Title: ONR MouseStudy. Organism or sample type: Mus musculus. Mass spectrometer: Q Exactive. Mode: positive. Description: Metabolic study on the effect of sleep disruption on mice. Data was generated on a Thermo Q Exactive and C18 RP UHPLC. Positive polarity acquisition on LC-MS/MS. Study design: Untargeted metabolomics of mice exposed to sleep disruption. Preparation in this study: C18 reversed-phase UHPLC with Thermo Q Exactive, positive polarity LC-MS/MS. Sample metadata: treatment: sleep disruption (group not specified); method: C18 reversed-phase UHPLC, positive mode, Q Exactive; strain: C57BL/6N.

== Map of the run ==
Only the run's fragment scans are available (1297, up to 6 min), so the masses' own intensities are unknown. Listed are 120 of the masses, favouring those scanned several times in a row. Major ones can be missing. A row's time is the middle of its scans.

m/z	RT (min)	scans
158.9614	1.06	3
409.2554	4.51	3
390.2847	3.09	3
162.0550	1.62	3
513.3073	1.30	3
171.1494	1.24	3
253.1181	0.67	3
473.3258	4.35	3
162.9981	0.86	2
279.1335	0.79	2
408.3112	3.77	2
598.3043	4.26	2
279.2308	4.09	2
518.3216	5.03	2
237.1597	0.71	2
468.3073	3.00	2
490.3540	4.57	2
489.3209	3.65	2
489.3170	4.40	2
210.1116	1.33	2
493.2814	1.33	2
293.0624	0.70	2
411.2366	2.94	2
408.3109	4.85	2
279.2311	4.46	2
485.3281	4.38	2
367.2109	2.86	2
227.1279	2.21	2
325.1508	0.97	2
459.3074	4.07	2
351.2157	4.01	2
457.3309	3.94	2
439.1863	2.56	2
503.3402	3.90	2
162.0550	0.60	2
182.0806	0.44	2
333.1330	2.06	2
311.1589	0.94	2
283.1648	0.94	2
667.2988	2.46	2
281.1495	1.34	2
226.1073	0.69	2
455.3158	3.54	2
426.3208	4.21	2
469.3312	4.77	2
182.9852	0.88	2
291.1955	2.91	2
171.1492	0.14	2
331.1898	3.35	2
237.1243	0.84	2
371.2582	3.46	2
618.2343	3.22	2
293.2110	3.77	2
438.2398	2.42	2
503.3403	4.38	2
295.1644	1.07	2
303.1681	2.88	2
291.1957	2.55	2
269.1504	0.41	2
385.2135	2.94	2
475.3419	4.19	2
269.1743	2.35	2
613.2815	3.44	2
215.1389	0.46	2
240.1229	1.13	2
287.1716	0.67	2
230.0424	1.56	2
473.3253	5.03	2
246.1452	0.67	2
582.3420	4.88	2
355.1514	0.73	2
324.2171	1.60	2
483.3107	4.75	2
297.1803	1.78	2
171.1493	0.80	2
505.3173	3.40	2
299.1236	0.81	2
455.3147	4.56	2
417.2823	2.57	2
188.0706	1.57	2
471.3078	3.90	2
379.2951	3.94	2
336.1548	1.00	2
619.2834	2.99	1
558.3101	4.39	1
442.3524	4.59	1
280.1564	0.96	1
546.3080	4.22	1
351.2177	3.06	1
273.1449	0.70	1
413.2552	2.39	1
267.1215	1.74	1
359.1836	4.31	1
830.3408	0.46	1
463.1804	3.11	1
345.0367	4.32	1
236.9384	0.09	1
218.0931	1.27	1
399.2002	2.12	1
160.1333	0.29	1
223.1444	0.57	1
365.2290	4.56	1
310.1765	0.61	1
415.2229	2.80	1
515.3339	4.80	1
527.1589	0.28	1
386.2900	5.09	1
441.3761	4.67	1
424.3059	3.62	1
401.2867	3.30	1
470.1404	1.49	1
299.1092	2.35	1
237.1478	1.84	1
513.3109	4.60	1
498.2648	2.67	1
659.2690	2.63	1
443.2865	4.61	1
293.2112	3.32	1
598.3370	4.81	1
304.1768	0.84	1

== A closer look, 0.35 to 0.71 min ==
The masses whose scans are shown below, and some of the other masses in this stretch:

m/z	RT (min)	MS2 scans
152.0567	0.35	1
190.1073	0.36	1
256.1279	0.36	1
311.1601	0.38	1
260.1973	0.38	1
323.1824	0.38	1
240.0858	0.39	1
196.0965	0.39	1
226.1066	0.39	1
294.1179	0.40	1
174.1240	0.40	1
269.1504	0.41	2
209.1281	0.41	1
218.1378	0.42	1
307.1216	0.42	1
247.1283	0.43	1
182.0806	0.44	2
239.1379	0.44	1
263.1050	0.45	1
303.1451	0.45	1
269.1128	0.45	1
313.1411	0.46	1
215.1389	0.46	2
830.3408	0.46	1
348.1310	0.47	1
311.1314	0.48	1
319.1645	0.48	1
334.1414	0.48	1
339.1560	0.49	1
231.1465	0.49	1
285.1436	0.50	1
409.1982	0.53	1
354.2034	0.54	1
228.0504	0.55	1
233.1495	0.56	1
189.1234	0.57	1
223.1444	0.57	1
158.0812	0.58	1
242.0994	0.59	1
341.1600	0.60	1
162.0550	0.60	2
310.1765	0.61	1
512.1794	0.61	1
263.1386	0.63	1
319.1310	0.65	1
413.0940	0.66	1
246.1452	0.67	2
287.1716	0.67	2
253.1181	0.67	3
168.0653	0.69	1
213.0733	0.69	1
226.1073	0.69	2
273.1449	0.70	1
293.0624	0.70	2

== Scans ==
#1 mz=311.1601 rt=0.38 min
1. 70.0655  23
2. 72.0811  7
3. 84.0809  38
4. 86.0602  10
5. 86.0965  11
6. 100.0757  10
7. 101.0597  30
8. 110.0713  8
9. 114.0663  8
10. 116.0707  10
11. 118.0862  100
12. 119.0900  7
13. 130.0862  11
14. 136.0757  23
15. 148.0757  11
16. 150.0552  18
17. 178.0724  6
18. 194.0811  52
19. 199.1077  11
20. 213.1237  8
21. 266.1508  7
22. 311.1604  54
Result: Best ion formula, uncertain: C15H23N2O5+. This ion alone may not settle the call.
Assigned peaks:
311.1604 C15H23N2O5+ (precursor)
213.1237 C10H17N2O3+ (C5H6O2 lost)
199.1077 C9H15N2O3+
194.0811 C10H12NO3+
150.0552 C8H8NO2+
148.0757 C9H10NO+
136.0757 C8H10NO+
130.0862 C6H12NO2+
118.0862 C5H12NO2+
116.0707 C5H10NO2+
101.0597 C5H9O2+
100.0757 C5H10NO+
86.0965 C5H12N+
86.0602 C4H8NO+
84.0809 C5H10N+
72.0811 C4H10N+
70.0655 C4H8N+

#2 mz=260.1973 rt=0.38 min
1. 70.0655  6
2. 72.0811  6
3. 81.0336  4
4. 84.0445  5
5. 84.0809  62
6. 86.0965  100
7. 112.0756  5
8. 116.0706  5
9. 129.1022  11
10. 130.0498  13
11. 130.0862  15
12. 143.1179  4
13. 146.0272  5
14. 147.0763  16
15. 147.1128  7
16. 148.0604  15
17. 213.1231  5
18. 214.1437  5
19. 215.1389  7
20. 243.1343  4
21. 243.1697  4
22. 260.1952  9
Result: Likely formula C12H25N3O3 ([M+H]+, ion C12H26N3O3+). Class: Carboxylic acids and derivatives.
Assigned peaks:
260.1952 C12H26N3O3+ (precursor)
243.1697 C12H23N2O3+ (NH3 lost)
215.1389 C10H19N2O3+ (C2H7N lost)
214.1437 C11H20NO3+ (CH6N2 lost)
147.1128 C6H15N2O2+
147.0763 C5H11N2O3+
130.0862 C6H12NO2+
130.0498 C5H8NO3+
129.1022 C6H13N2O+
116.0706 C5H10NO2+
112.0756 C6H10NO+
86.0965 C5H12N+
84.0809 C5H10N+
84.0445 C4H6NO+
72.0811 C4H10N+
70.0655 C4H8N+
Possible structures for C12H25N3O3 [M+H]+ (probability):
isoleucyl-lysine, CCC(C)C(N)C(=O)NC(CCCCN)C(=O)O (17%)
leucyllysine, CC(C)CC(N)C(=O)NC(CCCCN)C(=O)O (10%)
H-Lys-Leu-OH, CC(C)CC(NC(=O)C(N)CCCCN)C(=O)O (4%)
Lysyl-Isoleucine, CCC(C)C(NC(=O)C(N)CCCCN)C(=O)O (4%)
something else (65%)

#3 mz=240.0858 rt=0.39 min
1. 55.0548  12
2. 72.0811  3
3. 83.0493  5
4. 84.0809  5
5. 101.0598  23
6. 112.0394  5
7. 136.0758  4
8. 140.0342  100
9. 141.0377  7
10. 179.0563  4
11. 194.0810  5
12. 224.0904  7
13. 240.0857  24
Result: Likely formula C11H13NO5 ([M+H]+, ion C11H14NO5+).
Assigned peaks:
240.0857 C11H14NO5+ (precursor)
194.0810 C10H12NO3+ (CH2O2 lost)
140.0342 C6H6NO3+
136.0758 C8H10NO+
112.0394 C5H6NO2+
101.0598 C5H9O2+
84.0809 C5H10N+
83.0493 C5H7O+
55.0548 C4H7+

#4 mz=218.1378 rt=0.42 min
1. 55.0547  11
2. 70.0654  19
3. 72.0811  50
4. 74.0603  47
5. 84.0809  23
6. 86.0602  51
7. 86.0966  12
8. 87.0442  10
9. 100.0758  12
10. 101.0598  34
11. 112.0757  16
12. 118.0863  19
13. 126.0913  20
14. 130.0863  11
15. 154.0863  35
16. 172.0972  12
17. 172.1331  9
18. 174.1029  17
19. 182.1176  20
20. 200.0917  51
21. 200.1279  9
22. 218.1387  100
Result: Ion formula C10H20NO4+; adduct and structure open. Class: Carboxylic acids and derivatives.
Assigned peaks:
218.1387 C10H20NO4+ (precursor)
200.1279 C10H18NO3+ (H2O lost)
182.1176 C10H16NO2+ (2 H2O lost)
172.1331 C9H18NO2+ (CH2O2 lost)
172.0972 C8H14NO3+ (C2H6O lost)
154.0863 C8H12NO2+
130.0863 C6H12NO2+ (C4H8O2 lost)
126.0913 C7H12NO+ (C3H8O3 lost)
118.0863 C5H12NO2+
112.0757 C6H10NO+
101.0598 C5H9O2+
100.0758 C5H10NO+
87.0442 C4H7O2+
86.0966 C5H12N+
86.0602 C4H8NO+
84.0809 C5H10N+
74.0603 C3H8NO+
72.0811 C4H10N+
70.0654 C4H8N+
55.0547 C4H7+

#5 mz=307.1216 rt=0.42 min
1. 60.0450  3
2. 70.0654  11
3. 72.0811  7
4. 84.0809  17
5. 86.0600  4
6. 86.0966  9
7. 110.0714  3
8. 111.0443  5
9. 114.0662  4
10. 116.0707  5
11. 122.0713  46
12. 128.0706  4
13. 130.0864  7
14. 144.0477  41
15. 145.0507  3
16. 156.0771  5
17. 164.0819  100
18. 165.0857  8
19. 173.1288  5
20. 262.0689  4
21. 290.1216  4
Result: Likely formula C14H19N4O2S ([M]+, ion C14H19N4O2S+).
Assigned peaks:
164.0819 C8H10N3O+
156.0771 C6H10N3O2+
144.0477 C6H10NOS+
130.0864 C6H12NO2+
122.0713 C6H8N3+
116.0707 C5H10NO2+
114.0662 C4H8N3O+
111.0443 C6H7O2+
86.0966 C5H12N+
86.0600 C4H8NO+
84.0809 C5H10N+
72.0811 C4H10N+
70.0654 C4H8N+
Possible structures for C14H19N4O2S [M]+ (probability):
CC(=O)Nc1nc(C)ncc1C[n+]1csc(CCO)c1C (in silico) (16%)
CC(=O)OCCc1sc[n+](Cc2cnc(C)nc2N)c1C (8%)
CC(=O)Nc1ccc(C[n+]2csc(CCO)c2C)c(N)n1 (5%)
something else (71%)

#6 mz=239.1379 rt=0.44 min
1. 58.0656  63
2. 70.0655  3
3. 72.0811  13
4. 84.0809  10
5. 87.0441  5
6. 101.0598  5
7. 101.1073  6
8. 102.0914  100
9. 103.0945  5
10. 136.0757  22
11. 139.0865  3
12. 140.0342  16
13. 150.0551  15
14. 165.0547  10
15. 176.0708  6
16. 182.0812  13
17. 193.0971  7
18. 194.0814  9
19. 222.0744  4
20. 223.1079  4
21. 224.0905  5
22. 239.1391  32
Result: Best ion formula, uncertain: C12H19N2O3+. A better scan would help confirm this.
Assigned peaks:
239.1391 C12H19N2O3+ (precursor)
194.0814 C10H12NO3+ (C2H7N lost)
193.0971 C10H13N2O2+ (C2H6O lost)
182.0812 C9H12NO3+ (C3H7N lost)
176.0708 C10H10NO2+
165.0547 C9H9O3+ (C3H10N2 lost)
150.0551 C8H8NO2+ (C4H11NO lost)
140.0342 C6H6NO3+ (C6H13N lost)
136.0757 C8H10NO+
102.0914 C5H12NO+
101.1073 C5H13N2+
101.0598 C5H9O2+
87.0441 C4H7O2+
84.0809 C5H10N+
72.0811 C4H10N+
58.0656 C3H8N+

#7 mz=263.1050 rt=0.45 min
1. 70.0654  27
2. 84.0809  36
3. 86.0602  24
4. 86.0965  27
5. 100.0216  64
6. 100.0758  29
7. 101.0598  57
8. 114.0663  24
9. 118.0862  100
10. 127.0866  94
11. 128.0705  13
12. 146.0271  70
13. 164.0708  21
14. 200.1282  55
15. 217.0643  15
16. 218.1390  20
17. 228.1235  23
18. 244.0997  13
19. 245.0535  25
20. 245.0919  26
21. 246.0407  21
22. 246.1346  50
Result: Candidate ion formulas, none certain: C10H19N2O4S+ 0.68. Top candidate: [M+H]+ of C10H18N2O4S. Assuming C10H19N2O4S+: assigned ions: 217.0643 C8H13N2O3S+, 200.1282 C10H18NO3+, 164.0708 C9H10NO2+, 146.0271 C5H8NO2S+, 128.0705 C6H10NO2+, 127.0866 C6H11N2O+, 118.0862 C5H12NO2+, 101.0598 C5H9O2+, 100.0758 C5H10NO+, 100.0216 C4H6NS+, 86.0965 C5H12N+, 86.0602 C4H8NO+, 84.0809 C5H10N+, 70.0654 C4H8N+. Losses from the precursor: C2H6O to 217.0643.

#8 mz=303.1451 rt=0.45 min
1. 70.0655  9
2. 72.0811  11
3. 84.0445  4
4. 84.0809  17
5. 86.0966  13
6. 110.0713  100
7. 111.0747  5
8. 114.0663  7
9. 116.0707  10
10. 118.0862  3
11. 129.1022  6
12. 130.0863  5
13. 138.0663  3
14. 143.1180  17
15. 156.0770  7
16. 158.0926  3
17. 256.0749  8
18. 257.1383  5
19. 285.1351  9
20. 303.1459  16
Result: Tentatively Histidinyl-Phenylalanine, NC(Cc1cnc[nH]1)C(=O)NC(Cc1ccccc1)C(=O)O or a related isomer (C15H18N4O3, [M+H]+). Class: Carboxylic acids and derivatives.
Assigned peaks:
303.1459 C15H19N4O3+ (precursor)
285.1351 C15H17N4O2+ (H2O lost)
257.1383 C14H17N4O+ (CH2O2 lost)
156.0770 C6H10N3O2+
143.1180 C7H15N2O+
130.0863 C6H12NO2+
129.1022 C6H13N2O+
116.0707 C5H10NO2+
114.0663 C4H8N3O+
110.0713 C5H8N3+
86.0966 C5H12N+
84.0809 C5H10N+
84.0445 C4H6NO+
72.0811 C4H10N+
70.0655 C4H8N+
Possible structures for C15H18N4O3 [M+H]+ (probability):
Histidinyl-Phenylalanine, NC(Cc1cnc[nH]1)C(=O)NC(Cc1ccccc1)C(=O)O (34%)
Phe-his, NC(Cc1ccccc1)C(=O)NC(Cc1cnc[nH]1)C(=O)O (5%)
something else (61%)

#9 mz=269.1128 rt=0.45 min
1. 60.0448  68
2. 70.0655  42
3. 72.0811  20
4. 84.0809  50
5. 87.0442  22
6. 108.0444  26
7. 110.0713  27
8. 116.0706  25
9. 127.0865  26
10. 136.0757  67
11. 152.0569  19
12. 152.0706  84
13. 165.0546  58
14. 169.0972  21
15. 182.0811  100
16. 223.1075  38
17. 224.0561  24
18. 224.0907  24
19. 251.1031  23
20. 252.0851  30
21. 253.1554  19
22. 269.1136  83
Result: [M+H]+ of C12H16N2O5; probably Ser-Tyr, NC(CO)C(=O)NC(Cc1ccc(O)cc1)C(=O)O or a near isomer. Class: Carboxylic acids and derivatives.
Assigned peaks:
269.1136 C12H17N2O5+ (precursor)
251.1031 C12H15N2O4+ (H2O lost)
224.0907 C11H14NO4+ (CH3NO lost)
224.0561 C10H10NO5+ (C2H7N lost)
223.1075 C11H15N2O3+ (CH2O2 lost)
182.0811 C9H12NO3+ (C3H5NO2 lost)
169.0972 C8H13N2O2+
165.0546 C9H9O3+
152.0706 C8H10NO2+
136.0757 C8H10NO+
127.0865 C6H11N2O+
116.0706 C5H10NO2+
108.0444 C6H6NO+
87.0442 C4H7O2+
84.0809 C5H10N+
72.0811 C4H10N+
70.0655 C4H8N+
60.0448 C2H6NO+

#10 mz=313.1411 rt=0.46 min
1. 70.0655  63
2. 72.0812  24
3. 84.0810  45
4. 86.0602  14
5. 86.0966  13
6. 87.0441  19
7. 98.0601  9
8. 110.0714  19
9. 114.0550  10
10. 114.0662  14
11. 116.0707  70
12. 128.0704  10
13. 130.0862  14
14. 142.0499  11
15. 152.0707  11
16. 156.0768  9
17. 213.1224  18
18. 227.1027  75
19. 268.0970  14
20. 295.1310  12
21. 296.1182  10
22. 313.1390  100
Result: Losses from the precursor: H2O to 295.1310. Small ions: 156.0768 C6H10N3O2+, 152.0707 C8H10NO2+, 142.0499 C6H8NO3+, 116.0707 C5H10NO2+, 114.0662 C4H8N3O+, 114.0550 C5H8NO2+, 98.0601 C5H8NO+, 87.0441 C4H7O2+, 86.0966 C5H12N+, 86.0602 C4H8NO+, 84.0810 C5H10N+, 72.0812 C4H10N+, 70.0655 C4H8N+.

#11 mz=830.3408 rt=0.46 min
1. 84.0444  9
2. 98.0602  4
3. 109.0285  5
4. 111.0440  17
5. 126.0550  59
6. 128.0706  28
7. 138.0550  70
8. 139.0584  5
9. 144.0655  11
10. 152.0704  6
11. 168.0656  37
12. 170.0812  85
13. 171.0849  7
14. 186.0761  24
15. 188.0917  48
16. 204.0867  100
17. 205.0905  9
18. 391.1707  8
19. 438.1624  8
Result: Small ions: 168.0656 C8H10NO3+, 144.0655 C6H10NO3+, 138.0550 C7H8NO2+, 84.0444 C4H6NO+.

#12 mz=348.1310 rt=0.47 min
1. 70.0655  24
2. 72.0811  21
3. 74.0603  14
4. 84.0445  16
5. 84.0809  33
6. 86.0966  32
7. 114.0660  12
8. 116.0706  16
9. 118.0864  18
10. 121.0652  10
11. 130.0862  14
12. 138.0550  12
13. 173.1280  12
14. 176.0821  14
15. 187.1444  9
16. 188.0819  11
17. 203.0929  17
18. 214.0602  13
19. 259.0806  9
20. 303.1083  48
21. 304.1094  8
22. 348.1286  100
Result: Small ions: 138.0550 C7H8NO2+, 121.0652 C8H9O+, 118.0864 C5H12NO2+, 116.0706 C5H10NO2+, 114.0660 C4H8N3O+, 86.0966 C5H12N+, 84.0809 C5H10N+, 84.0445 C4H6NO+, 74.0603 C3H8NO+, 72.0811 C4H10N+, 70.0655 C4H8N+.

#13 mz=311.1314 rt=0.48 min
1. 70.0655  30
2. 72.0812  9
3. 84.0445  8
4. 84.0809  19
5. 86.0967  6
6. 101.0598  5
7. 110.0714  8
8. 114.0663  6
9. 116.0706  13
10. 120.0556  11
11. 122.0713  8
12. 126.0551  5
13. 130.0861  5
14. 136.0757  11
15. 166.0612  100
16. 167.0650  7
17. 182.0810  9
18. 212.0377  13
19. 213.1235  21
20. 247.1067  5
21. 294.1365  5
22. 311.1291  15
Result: Small ions: 126.0551 C6H8NO2+, 122.0713 C6H8N3+, 120.0556 C6H6N3+, 116.0706 C5H10NO2+, 101.0598 C5H9O2+, 86.0967 C5H12N+, 84.0809 C5H10N+, 84.0445 C4H6NO+, 72.0812 C4H10N+, 70.0655 C4H8N+.

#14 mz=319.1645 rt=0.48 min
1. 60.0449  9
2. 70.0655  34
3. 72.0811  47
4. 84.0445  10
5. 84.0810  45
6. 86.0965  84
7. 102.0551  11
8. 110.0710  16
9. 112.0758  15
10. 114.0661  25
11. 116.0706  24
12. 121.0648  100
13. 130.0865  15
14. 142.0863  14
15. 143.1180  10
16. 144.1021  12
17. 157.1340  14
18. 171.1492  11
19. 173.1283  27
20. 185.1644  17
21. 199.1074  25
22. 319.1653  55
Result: Candidate ion formulas, none certain: C17H23N2O4+ 0.53. Assuming C17H23N2O4+: fragments: 199.1074 C9H15N2O3+, 173.1283 C8H17N2O2+, 171.1492 C9H19N2O+, 157.1340 C8H17N2O+, 144.1021 C7H14NO2+, 143.1180 C7H15N2O+, 142.0863 C7H12NO2+, 130.0865 C6H12NO2+, 121.0648 C8H9O+, 116.0706 C5H10NO2+, 112.0758 C6H10NO+, 102.0551 C4H8NO2+, 86.0965 C5H12N+, 84.0810 C5H10N+, 84.0445 C4H6NO+, 72.0811 C4H10N+, 70.0655 C4H8N+, 60.0449 C2H6NO+.

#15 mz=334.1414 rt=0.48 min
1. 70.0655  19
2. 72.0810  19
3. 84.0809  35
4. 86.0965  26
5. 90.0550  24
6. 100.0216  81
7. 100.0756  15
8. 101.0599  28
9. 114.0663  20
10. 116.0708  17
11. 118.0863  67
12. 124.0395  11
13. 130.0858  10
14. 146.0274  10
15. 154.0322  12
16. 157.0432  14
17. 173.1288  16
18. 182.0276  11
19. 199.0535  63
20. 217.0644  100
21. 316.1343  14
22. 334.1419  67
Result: Best ion formula, uncertain: C16H20N3O5+. A better scan would help confirm this.
Assigned peaks:
334.1419 C16H20N3O5+ (precursor)
130.0858 C6H12NO2+
124.0395 C6H6NO2+
118.0863 C5H12NO2+
116.0708 C5H10NO2+
114.0663 C4H8N3O+
101.0599 C5H9O2+
100.0756 C5H10NO+
90.0550 C3H8NO2+
86.0965 C5H12N+
84.0809 C5H10N+
72.0810 C4H10N+
70.0655 C4H8N+

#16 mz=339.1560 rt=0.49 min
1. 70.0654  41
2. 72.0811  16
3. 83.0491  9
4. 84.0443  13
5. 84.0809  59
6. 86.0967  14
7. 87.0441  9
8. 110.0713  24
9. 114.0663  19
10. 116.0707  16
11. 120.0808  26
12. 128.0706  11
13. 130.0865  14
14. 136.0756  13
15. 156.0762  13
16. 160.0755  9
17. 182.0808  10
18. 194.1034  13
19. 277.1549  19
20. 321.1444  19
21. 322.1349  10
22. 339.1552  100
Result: Candidate ion formulas, none certain: C17H19N6O2+ 0.54. Top candidate: [M+H]+ of C17H18N6O2. Assuming C17H19N6O2+: assigned product ions: 321.1444 C17H17N6O+, 194.1034 C8H12N5O+, 160.0755 C10H10NO+, 156.0762 C6H10N3O2+, 136.0756 C8H10NO+, 130.0865 C6H12NO2+, 128.0706 C6H10NO2+, 120.0808 C8H10N+, 116.0707 C5H10NO2+, 114.0663 C4H8N3O+, 110.0713 C5H8N3+, 87.0441 C4H7O2+, 86.0967 C5H12N+, 84.0809 C5H10N+, 84.0443 C4H6NO+, 83.0491 C5H7O+, 72.0811 C4H10N+, 70.0654 C4H8N+.

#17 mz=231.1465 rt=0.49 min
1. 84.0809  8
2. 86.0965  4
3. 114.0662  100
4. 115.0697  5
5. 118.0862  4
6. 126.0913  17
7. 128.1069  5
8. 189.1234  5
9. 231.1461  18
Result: Best ion formula, uncertain: C9H19N4O3+. This spectrum alone may not be enough to confirm it.
Assigned peaks:
231.1461 C9H19N4O3+ (precursor)
189.1234 C8H17N2O3+ (CH2N2 lost)
128.1069 C7H14NO+
126.0913 C7H12NO+
118.0862 C5H12NO2+
114.0662 C4H8N3O+
86.0965 C5H12N+
84.0809 C5H10N+
Possible structures for C9H18N4O3 [M+H]+ (probability):
CC(C)C(NC(=O)CN(C)C(=N)N)C(=O)O (19%)
CC(NC(=N)N)C(=O)NC(C(=O)O)C(C)C (in silico) (5%)
something else (76%)

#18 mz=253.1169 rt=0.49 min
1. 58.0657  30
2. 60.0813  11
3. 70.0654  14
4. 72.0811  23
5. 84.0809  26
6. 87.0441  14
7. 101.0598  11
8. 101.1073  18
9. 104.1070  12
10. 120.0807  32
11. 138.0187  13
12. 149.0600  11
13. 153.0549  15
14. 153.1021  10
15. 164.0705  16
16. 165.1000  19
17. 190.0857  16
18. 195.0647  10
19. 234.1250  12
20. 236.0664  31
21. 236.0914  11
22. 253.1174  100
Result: Likely formula C12H16N2O4 ([M+H]+, ion C12H17N2O4+). A better scan would help confirm this.
Assigned peaks:
253.1174 C12H17N2O4+ (precursor)
236.0914 C12H14NO4+ (NH3 lost)
195.0647 C10H11O4+ (C2H6N2 lost)
190.0857 C11H12NO2+ (CH5NO2 lost)
164.0705 C9H10NO2+ (C3H7NO2 lost)
153.1021 C8H13N2O+
153.0549 C8H9O3+
149.0600 C9H9O2+
138.0187 C6H4NO3+
120.0807 C8H10N+
101.1073 C5H13N2+
101.0598 C5H9O2+
87.0441 C4H7O2+
84.0809 C5H10N+
72.0811 C4H10N+
70.0654 C4H8N+
60.0813 C3H10N+
58.0657 C3H8N+

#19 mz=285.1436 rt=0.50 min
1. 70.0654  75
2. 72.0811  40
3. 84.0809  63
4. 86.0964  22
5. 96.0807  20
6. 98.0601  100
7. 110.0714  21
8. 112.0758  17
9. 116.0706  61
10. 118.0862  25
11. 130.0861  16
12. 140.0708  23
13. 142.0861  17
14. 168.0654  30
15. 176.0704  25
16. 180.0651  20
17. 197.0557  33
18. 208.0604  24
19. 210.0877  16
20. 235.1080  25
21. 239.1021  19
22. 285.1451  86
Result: Best ion formula, uncertain: C13H21N2O5+. A better scan would help confirm this.
Assigned peaks:
285.1451 C13H21N2O5+ (precursor)
239.1021 C11H15N2O4+ (C2H6O lost)
235.1080 C12H15N2O3+
210.0877 C11H14O4+•
208.0604 C10H10NO4+
197.0557 C8H9N2O4+ (C5H12O lost)
180.0651 C9H10NO3+
176.0704 C10H10NO2+
168.0654 C8H10NO3+
142.0861 C7H12NO2+
140.0708 C7H10NO2+
130.0861 C6H12NO2+
118.0862 C5H12NO2+
116.0706 C5H10NO2+
112.0758 C6H10NO+
98.0601 C5H8NO+
96.0807 C6H10N+
86.0964 C5H12N+
84.0809 C5H10N+
72.0811 C4H10N+
70.0654 C4H8N+

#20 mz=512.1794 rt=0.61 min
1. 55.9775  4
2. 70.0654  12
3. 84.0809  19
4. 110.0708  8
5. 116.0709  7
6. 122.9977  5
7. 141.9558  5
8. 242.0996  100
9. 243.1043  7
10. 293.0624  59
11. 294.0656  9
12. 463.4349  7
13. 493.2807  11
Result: Small ions: 116.0709 C5H10NO2+, 110.0708 C5H8N3+, 84.0809 C5H10N+, 70.0654 C4H8N+.

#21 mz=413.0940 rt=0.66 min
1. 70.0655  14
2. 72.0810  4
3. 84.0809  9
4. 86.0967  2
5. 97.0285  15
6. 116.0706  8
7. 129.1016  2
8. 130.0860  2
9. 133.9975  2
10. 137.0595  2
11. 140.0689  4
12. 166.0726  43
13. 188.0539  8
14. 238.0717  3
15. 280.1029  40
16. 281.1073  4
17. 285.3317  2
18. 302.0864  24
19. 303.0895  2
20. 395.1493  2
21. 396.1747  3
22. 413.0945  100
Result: Small ions: 116.0706 C5H10NO2+, 97.0285 C5H5O2+, 84.0809 C5H10N+, 72.0810 C4H10N+, 70.0655 C4H8N+.

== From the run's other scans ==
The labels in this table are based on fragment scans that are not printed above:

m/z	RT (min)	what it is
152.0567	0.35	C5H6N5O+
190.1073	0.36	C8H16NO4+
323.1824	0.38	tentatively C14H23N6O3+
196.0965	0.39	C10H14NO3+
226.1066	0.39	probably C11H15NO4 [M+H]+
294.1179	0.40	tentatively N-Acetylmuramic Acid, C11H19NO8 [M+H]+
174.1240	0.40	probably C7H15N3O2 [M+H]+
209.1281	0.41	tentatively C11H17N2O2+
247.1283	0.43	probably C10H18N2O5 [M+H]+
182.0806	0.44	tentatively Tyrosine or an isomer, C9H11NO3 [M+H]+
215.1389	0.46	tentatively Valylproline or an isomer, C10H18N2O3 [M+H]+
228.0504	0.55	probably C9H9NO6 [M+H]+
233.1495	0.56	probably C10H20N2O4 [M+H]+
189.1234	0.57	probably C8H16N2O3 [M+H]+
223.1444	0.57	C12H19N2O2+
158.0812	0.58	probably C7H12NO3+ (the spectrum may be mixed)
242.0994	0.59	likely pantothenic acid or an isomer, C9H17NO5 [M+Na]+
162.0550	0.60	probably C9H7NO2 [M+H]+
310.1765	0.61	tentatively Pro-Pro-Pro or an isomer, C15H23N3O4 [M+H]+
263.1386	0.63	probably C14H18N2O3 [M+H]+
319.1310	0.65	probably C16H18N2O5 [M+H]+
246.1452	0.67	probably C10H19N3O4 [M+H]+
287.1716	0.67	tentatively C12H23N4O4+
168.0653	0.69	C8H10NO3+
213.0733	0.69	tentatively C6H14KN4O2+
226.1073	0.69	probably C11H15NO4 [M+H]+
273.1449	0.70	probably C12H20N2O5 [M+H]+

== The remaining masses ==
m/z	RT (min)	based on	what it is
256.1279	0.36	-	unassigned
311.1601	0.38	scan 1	tentatively C15H23N2O5+
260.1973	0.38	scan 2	probably C12H25N3O3 [M+H]+
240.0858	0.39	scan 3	probably C11H13NO5 [M+H]+
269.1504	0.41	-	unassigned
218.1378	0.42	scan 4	C10H20NO4+
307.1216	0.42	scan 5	probably C14H19N4O2S [M]+
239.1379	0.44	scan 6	tentatively C12H19N2O3+
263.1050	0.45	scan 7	unassigned
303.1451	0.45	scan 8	tentatively Histidinyl-Phenylalanine or an isomer, C15H18N4O3 [M+H]+
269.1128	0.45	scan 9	likely Ser-Tyr or an isomer, C12H16N2O5 [M+H]+
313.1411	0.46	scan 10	unassigned
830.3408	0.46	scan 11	unassigned
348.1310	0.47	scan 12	unassigned
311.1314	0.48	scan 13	unassigned
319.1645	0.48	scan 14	unassigned
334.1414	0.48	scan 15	tentatively C16H20N3O5+
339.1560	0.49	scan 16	unassigned
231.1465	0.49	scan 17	tentatively C9H19N4O3+
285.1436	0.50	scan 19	tentatively C13H21N2O5+
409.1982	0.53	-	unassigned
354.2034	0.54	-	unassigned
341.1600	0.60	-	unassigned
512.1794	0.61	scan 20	unassigned
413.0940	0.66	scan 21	unassigned
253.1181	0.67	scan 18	probably C12H16N2O4 [M+H]+
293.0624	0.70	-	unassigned